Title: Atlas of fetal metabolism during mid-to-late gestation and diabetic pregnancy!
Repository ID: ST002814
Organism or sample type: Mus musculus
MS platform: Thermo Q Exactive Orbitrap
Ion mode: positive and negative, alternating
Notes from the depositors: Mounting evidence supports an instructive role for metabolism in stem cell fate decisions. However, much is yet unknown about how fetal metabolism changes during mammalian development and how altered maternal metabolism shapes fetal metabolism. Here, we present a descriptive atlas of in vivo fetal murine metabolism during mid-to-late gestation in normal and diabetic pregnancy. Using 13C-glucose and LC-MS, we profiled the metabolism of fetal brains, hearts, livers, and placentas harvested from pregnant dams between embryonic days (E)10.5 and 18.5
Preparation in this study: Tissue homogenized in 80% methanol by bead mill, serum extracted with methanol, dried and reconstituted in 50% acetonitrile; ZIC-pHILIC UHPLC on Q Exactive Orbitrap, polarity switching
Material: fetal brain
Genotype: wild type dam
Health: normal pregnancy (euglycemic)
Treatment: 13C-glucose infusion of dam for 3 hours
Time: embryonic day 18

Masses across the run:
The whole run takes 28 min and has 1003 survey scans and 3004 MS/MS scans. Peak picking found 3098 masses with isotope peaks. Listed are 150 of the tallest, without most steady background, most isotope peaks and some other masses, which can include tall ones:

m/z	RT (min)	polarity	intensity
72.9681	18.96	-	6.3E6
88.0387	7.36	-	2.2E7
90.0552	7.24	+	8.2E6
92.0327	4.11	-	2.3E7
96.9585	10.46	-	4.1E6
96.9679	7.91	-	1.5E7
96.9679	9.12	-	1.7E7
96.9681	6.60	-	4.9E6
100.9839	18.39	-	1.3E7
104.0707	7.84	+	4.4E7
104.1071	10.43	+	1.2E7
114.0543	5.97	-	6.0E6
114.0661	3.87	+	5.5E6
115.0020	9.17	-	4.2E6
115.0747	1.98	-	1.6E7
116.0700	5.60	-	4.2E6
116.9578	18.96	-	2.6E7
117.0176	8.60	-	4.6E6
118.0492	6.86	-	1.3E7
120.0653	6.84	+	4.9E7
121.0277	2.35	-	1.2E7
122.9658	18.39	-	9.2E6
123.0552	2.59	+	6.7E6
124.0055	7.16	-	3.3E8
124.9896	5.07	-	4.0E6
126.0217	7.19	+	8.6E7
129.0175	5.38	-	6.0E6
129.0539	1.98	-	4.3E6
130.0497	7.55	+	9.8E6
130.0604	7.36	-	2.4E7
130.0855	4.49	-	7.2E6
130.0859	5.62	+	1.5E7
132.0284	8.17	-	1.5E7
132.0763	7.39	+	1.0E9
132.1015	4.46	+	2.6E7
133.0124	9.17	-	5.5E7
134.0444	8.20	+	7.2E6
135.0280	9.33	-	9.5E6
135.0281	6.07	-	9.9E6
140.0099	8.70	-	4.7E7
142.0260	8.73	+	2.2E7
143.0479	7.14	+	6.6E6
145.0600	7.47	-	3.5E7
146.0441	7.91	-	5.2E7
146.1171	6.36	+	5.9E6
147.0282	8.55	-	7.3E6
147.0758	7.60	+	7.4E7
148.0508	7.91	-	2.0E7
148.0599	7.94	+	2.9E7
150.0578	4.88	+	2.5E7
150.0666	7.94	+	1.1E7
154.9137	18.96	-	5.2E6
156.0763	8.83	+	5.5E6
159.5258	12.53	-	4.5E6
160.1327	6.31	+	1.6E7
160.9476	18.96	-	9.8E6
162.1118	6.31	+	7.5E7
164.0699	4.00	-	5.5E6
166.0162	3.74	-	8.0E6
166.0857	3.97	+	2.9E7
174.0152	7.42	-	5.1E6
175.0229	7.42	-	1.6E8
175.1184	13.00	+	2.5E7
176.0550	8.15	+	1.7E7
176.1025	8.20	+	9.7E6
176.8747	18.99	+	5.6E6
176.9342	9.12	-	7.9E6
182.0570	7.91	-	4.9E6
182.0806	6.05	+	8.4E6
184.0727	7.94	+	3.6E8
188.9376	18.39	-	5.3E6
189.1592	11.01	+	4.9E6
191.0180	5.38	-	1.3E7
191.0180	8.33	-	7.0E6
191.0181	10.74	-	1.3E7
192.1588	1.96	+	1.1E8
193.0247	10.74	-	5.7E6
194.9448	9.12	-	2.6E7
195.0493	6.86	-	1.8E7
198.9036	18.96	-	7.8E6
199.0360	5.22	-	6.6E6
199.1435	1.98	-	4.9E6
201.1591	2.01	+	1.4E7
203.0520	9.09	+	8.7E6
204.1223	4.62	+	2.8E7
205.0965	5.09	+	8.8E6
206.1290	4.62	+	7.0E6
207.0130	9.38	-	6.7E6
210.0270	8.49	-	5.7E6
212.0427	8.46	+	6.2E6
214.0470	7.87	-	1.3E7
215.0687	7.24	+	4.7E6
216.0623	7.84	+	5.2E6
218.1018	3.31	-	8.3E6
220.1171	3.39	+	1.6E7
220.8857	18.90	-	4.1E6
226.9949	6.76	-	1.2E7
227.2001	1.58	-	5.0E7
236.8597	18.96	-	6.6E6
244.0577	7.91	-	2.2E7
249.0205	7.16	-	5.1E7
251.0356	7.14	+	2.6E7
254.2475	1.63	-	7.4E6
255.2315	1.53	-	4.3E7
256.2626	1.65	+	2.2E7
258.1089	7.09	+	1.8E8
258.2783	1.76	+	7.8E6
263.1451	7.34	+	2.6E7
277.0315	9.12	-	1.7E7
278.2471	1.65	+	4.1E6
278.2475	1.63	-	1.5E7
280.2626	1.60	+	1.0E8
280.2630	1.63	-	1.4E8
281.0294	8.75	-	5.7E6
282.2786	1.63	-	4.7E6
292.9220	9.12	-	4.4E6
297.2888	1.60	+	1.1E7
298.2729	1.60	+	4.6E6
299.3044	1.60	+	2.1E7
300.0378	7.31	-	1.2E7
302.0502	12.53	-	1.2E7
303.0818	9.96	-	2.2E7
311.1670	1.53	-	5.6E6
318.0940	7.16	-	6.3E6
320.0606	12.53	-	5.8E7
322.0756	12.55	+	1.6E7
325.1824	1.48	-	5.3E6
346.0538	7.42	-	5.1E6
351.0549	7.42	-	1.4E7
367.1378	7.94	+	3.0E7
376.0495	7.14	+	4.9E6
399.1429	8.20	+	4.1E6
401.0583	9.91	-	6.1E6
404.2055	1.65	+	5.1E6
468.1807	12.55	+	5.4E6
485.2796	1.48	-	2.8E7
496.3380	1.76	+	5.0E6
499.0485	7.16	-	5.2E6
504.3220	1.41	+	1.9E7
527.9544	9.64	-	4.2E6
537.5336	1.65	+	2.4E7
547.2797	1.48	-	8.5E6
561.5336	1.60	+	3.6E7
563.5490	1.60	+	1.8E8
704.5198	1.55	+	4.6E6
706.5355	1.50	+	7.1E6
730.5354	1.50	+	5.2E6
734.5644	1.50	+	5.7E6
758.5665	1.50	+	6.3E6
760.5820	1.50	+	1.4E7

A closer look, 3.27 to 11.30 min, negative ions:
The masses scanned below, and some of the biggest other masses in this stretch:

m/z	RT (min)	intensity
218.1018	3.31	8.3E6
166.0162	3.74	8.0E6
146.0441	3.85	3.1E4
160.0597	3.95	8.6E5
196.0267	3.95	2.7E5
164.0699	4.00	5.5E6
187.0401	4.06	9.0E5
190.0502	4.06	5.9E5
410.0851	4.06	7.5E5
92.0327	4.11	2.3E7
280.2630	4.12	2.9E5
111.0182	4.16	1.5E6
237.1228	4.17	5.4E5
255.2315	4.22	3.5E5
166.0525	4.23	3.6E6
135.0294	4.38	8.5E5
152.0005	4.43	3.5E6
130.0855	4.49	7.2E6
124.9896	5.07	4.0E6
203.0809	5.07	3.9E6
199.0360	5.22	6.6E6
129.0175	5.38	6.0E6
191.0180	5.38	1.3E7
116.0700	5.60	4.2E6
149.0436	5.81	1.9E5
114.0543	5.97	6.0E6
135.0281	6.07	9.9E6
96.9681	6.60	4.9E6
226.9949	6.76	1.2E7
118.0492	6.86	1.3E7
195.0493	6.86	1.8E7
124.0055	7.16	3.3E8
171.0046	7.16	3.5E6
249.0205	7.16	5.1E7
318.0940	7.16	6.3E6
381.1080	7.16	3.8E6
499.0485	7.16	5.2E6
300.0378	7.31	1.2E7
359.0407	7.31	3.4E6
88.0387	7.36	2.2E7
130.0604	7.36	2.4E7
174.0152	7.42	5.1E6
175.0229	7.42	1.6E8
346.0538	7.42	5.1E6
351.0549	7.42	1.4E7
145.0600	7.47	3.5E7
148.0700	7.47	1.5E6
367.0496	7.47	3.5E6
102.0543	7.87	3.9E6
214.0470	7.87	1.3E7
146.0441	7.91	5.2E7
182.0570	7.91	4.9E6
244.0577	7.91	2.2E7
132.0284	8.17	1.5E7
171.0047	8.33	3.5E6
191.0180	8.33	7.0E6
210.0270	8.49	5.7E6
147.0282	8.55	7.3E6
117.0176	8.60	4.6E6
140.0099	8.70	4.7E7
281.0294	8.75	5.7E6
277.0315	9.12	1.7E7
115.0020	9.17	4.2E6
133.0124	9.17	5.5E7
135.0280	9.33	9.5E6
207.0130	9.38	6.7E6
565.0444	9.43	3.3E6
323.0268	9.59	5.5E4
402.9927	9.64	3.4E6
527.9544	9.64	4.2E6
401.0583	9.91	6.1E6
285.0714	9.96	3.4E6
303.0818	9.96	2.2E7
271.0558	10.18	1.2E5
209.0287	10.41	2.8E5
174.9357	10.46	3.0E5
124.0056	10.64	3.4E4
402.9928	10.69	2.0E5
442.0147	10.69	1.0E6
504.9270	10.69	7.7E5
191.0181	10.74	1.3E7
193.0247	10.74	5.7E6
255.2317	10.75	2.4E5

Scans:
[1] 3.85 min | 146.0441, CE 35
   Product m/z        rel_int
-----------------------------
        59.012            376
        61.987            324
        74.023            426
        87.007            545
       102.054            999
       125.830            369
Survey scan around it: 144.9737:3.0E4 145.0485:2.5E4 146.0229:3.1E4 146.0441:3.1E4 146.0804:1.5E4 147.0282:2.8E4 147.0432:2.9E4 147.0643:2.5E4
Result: Ion formula probably C5H8NO4-. The call may need more than this one scan. The spectrum may be mixed.

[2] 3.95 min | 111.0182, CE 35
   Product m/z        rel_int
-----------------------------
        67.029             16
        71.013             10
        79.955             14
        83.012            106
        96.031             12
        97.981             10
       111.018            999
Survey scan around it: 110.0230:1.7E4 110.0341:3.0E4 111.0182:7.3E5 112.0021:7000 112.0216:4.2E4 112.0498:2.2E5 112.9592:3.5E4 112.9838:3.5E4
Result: Reads as inorganic or metal-containing ion. A better scan would help confirm this.

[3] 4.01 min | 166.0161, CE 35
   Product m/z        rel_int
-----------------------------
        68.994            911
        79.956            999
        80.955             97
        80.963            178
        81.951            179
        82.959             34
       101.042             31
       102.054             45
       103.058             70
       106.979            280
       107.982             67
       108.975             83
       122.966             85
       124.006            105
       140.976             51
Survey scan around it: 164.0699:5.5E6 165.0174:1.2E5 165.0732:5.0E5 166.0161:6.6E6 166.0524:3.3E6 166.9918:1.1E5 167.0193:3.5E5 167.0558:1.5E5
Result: Reads as inorganic or metal-containing ion.

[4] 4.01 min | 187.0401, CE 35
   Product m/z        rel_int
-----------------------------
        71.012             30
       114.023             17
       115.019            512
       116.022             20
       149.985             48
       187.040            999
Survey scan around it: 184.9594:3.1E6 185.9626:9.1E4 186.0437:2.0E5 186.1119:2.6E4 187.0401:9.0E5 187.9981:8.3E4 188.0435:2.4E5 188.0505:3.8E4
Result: Ranked ion formulas (unconfirmed): C11H7O3- 0.62. The first would be C11H8O3 as [M-H]-.

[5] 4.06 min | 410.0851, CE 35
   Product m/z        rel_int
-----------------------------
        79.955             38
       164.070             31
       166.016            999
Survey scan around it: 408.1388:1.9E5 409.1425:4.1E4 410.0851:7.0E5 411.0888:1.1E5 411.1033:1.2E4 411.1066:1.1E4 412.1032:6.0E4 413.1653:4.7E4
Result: Ranked ion formulas (unconfirmed): C19H15F3NO6- 0.20.

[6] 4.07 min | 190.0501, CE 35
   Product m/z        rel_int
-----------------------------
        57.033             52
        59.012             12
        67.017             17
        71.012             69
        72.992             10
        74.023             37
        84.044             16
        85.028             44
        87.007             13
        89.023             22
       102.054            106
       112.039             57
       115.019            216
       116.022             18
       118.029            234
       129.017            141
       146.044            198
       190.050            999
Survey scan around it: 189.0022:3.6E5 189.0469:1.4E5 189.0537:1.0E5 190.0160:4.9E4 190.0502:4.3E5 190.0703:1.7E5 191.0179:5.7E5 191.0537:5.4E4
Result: Ion C10H8NO3-, likely [M-H]- of C10H9NO3; structure open.

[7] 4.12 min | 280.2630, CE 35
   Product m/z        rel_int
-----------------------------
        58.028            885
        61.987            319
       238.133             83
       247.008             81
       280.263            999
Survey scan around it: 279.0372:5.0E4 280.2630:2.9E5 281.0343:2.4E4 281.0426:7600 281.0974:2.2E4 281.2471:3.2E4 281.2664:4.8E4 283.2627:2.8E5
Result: Ion formula probably C18H34NO-. Some main peaks are unassigned, so the spectrum may be mixed.

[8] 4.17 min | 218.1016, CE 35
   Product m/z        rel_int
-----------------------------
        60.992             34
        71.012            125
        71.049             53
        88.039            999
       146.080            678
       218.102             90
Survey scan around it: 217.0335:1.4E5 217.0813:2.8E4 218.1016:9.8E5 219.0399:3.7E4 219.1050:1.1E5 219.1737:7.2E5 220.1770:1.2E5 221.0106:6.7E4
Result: C9H17NO5, seen as [M-H]-; assigned to pantothenic acid, CC(C)(CO)C(O)C(=O)NCCC(=O)O.

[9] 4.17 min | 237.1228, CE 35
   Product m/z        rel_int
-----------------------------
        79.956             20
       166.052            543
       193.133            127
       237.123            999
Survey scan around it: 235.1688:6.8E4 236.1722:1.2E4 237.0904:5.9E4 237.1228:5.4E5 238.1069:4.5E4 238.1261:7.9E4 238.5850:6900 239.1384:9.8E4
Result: Ion formula probably C12H17N2O3-. A better scan would help confirm this.

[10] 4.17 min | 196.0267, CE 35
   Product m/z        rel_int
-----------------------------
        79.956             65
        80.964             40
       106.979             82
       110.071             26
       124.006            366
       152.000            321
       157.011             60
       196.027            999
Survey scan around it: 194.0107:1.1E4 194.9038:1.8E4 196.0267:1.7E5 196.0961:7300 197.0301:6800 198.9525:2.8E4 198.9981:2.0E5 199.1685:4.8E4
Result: Composition C5H10NO5S-; not identified further.

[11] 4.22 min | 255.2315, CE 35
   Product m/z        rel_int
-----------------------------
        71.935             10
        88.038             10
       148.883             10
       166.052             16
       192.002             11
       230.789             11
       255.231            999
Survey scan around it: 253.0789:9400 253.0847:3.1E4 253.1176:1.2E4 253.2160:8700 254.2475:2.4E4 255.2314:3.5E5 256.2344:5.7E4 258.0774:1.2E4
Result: Ion formula probably C16H31O2-.

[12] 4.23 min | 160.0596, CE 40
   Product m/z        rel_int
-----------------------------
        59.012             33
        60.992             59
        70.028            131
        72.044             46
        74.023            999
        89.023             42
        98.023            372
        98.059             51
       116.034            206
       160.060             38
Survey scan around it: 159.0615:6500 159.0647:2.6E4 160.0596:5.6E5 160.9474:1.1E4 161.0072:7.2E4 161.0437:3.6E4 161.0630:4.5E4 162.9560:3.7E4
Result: [M-H]- of C6H11NO4, probably N-acetyl-threonine, CC(=O)NC(C(=O)O)C(C)O. Some main peaks are unassigned, so the spectrum may be mixed.

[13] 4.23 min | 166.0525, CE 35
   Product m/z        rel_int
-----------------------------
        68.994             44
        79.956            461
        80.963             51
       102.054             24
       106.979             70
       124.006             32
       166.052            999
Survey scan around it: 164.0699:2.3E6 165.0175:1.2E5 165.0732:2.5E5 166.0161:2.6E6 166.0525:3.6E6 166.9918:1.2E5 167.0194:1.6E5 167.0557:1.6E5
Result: Reads as inorganic or metal-containing ion. A better scan would help confirm this.

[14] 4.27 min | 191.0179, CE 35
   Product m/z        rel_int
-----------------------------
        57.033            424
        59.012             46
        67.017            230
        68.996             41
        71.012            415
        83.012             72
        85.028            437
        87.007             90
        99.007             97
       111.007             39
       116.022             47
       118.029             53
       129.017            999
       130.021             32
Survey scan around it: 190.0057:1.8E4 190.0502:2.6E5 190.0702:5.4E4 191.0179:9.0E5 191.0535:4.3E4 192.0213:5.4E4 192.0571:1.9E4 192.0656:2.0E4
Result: Composition C6H7O7-; not identified further. Some main peaks are unassigned, so the spectrum may be mixed.

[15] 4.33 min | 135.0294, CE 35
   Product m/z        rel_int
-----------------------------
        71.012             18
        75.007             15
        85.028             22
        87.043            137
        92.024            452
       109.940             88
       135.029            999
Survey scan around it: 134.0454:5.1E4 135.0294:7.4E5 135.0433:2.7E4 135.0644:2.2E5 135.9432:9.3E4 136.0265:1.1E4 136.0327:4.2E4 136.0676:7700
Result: Ion formula probably C4H7O5-. The call may need more than this one scan.

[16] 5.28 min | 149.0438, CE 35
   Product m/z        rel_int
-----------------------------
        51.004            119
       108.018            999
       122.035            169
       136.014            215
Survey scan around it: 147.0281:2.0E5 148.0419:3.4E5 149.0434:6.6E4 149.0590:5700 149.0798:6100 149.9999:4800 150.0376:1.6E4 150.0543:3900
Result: Ion formula probably C5H9O5-. A better scan would help confirm this. Some main peaks are unassigned, so the spectrum may be mixed.

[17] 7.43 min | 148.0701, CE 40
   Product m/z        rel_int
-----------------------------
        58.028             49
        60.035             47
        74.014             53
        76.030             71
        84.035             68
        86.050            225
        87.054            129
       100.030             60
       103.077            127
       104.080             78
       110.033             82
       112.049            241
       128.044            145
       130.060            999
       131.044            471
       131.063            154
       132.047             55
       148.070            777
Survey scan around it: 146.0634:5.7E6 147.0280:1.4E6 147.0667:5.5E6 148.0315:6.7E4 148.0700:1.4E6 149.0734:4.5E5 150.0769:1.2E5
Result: Losses from the precursor: NH3 to 131.044, H2O to 130.060, 2 H2O to 112.049.

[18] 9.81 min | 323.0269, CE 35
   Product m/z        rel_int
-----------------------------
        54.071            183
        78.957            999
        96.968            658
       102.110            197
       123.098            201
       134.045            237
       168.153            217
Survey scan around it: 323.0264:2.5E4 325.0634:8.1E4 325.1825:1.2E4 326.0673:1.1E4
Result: Ion formula probably C9H12N2O9P-. Some main peaks are unassigned, so the spectrum may be mixed.

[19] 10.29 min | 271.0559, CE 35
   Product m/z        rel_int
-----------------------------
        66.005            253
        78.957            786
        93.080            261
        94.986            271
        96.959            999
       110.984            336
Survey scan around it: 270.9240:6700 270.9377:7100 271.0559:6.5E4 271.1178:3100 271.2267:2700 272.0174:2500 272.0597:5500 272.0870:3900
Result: Reads as inorganic or metal-containing ion.

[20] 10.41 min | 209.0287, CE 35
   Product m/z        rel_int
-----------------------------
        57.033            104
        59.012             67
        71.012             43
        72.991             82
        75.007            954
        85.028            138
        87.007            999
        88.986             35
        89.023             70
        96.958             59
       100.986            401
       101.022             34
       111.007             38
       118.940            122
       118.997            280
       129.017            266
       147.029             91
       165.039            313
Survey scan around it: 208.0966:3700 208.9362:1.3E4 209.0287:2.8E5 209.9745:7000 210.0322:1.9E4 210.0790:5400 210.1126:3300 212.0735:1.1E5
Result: Ion C6H9O8-, likely [M-H]- of C6H10O8; structure open. Some main peaks are unassigned, so the spectrum may be mixed.

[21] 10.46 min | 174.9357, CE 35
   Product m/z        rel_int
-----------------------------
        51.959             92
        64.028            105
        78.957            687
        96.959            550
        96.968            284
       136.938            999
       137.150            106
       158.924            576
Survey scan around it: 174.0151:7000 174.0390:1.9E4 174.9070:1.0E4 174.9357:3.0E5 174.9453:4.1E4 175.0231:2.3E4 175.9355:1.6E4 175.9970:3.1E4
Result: Reads as inorganic or metal-containing ion.

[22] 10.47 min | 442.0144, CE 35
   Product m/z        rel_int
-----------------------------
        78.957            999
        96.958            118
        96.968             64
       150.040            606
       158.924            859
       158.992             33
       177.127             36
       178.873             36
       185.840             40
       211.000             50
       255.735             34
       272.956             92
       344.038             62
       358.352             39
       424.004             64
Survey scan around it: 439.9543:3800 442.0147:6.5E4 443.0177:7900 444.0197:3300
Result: [M-H]- of C10H15N5O11P2, probably Guanosine diphosphate, Nc1nc(=O)c2ncn(C3OC(COP(=O)(O)OP(=O)(O)O)C(O)C3O)c2[nH]1. Some main peaks are unassigned, so the spectrum may be mixed.

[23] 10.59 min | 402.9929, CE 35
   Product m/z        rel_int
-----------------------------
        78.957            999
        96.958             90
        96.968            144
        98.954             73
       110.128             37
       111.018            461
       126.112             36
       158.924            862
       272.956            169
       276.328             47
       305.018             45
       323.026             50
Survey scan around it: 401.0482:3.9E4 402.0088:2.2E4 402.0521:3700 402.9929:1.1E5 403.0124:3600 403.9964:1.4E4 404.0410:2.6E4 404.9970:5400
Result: Composition C9H13N2O12P2-; not identified further. Some main peaks are unassigned, so the spectrum may be mixed.

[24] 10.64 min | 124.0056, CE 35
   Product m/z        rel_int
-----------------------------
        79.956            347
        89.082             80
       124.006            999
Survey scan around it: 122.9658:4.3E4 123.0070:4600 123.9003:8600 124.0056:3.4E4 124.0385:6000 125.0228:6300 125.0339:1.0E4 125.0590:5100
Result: Reads as inorganic or metal-containing ion. A better scan would help confirm this.

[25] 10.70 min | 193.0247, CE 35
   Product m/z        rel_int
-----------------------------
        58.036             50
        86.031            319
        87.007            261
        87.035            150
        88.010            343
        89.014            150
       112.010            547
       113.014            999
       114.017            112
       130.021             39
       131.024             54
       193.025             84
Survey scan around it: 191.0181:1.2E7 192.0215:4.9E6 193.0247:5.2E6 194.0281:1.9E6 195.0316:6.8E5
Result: Composition C6H7O7-; not identified further. What was isolated is the M+2 isotope of that ion.

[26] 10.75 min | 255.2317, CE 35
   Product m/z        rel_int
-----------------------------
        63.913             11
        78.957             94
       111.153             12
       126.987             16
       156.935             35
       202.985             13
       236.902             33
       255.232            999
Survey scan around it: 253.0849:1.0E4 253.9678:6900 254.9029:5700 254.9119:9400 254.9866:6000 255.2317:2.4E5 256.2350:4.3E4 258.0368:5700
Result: Ion formula probably C16H31O2-.

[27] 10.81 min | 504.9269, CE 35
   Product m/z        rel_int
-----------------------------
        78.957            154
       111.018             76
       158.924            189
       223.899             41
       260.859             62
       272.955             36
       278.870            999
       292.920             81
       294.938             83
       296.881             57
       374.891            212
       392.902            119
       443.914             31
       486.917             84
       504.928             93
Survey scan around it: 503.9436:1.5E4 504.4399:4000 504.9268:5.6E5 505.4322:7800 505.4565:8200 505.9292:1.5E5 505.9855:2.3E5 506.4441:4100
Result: Reads as inorganic or metal-containing ion.

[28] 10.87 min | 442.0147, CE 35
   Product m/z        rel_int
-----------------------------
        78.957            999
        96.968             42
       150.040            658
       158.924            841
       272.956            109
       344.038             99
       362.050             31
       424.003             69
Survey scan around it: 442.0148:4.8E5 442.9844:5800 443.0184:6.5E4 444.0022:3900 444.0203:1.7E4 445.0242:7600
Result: [M-H]- of C10H15N5O11P2, probably Guanosine diphosphate, Nc1nc(=O)c2ncn(C3OC(COP(=O)(O)OP(=O)(O)O)C(O)C3O)c2[nH]1. Some main peaks are unassigned, so the spectrum may be mixed.

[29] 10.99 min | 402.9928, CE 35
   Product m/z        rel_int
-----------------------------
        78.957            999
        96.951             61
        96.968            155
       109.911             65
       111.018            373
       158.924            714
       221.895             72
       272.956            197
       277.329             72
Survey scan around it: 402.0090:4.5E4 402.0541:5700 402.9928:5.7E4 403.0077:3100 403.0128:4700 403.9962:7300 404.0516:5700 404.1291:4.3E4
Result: Composition C9H13N2O12P2-; not identified further. Some main peaks are unassigned, so the spectrum may be mixed.

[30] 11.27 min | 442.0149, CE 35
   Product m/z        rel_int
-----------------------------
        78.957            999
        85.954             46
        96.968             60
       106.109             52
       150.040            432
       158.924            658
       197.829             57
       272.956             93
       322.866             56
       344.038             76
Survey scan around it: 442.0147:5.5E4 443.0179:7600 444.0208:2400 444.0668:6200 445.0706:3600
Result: [M-H]- of C10H15N5O11P2, probably Guanosine diphosphate, Nc1nc(=O)c2ncn(C3OC(COP(=O)(O)OP(=O)(O)O)C(O)C3O)c2[nH]1. Some main peaks are unassigned, so the spectrum may be mixed.

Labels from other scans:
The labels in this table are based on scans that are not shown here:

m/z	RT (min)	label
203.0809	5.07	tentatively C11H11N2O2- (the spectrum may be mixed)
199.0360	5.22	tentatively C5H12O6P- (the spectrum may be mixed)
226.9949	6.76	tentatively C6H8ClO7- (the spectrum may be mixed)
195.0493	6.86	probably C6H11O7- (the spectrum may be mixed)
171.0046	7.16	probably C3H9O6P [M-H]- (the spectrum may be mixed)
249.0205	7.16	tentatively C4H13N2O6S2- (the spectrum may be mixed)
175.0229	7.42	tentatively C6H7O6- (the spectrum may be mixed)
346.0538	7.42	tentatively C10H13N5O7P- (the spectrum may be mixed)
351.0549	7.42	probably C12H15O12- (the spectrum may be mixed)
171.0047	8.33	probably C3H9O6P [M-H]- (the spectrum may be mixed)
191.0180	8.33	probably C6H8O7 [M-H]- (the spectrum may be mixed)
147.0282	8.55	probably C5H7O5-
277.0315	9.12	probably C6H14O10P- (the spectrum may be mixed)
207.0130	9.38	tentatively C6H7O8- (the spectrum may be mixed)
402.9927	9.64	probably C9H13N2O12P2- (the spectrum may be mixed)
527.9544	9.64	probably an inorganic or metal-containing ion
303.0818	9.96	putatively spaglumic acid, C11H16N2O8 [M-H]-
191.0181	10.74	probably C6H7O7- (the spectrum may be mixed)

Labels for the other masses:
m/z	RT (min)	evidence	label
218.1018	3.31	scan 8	likely pantothenic acid, C9H17NO5 [M-H]-
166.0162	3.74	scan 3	probably an inorganic or metal-containing ion
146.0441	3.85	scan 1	tentatively C5H8NO4- (the spectrum may be mixed)
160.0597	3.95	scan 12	likely N-acetyl-threonine, C6H11NO4 [M-H]- (the spectrum may be mixed)
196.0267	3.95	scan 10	probably C5H10NO5S-
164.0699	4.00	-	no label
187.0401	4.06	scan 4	no label
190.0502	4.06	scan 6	probably C10H9NO3 [M-H]-
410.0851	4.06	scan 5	no label
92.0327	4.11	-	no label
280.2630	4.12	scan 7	tentatively C18H34NO- (the spectrum may be mixed)
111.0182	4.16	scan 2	probably an inorganic or metal-containing ion
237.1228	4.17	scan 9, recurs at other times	tentatively C12H17N2O3- (perhaps background, or a peak's tail)
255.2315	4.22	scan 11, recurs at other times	tentatively C16H31O2- (perhaps background, or a peak's tail)
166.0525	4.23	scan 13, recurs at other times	probably an inorganic or metal-containing ion (perhaps background, or a peak's tail)
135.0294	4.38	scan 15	tentatively C4H7O5-
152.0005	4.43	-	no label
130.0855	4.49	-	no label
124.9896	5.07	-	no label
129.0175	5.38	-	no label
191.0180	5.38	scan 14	probably C6H7O7- (the spectrum may be mixed)
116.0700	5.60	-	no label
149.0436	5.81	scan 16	tentatively C5H9O5- (the spectrum may be mixed)
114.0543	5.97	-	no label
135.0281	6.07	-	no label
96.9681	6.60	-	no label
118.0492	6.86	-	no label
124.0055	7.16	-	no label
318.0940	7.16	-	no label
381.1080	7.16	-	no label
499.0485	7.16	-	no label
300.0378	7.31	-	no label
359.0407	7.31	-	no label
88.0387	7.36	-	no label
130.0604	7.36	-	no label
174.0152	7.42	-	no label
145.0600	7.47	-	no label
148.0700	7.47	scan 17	no label
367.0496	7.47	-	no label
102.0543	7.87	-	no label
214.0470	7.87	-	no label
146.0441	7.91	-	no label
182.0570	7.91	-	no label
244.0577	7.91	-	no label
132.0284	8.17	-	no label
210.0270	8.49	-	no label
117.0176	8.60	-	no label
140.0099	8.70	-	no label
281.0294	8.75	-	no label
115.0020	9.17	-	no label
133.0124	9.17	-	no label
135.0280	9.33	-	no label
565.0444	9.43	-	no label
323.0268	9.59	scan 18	tentatively C9H12N2O9P- (the spectrum may be mixed)
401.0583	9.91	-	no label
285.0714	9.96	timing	probably [M-H-H2O]- of the molecule that gives 303.0818 (putatively spaglumic acid)
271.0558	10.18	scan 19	probably an inorganic or metal-containing ion
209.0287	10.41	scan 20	probably C6H10O8 [M-H]- (the spectrum may be mixed)
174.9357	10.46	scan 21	probably an inorganic or metal-containing ion
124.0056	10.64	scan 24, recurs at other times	probably an inorganic or metal-containing ion (perhaps background, or a peak's tail)
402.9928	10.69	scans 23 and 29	probably C9H13N2O12P2- (the spectrum may be mixed)
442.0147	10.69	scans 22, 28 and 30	likely Guanosine diphosphate, C10H15N5O11P2 [M-H]- (the spectrum may be mixed)
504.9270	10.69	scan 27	probably an inorganic or metal-containing ion
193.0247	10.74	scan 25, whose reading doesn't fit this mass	no label
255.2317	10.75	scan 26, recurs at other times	tentatively C16H31O2- (perhaps background, or a peak's tail)

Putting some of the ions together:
- At 9.96 min, 2 masses probably come from one molecule, putatively spaglumic acid (C11H16N2O8): 303.0818 [M-H]- and 285.0714 [M-H-H2O]-.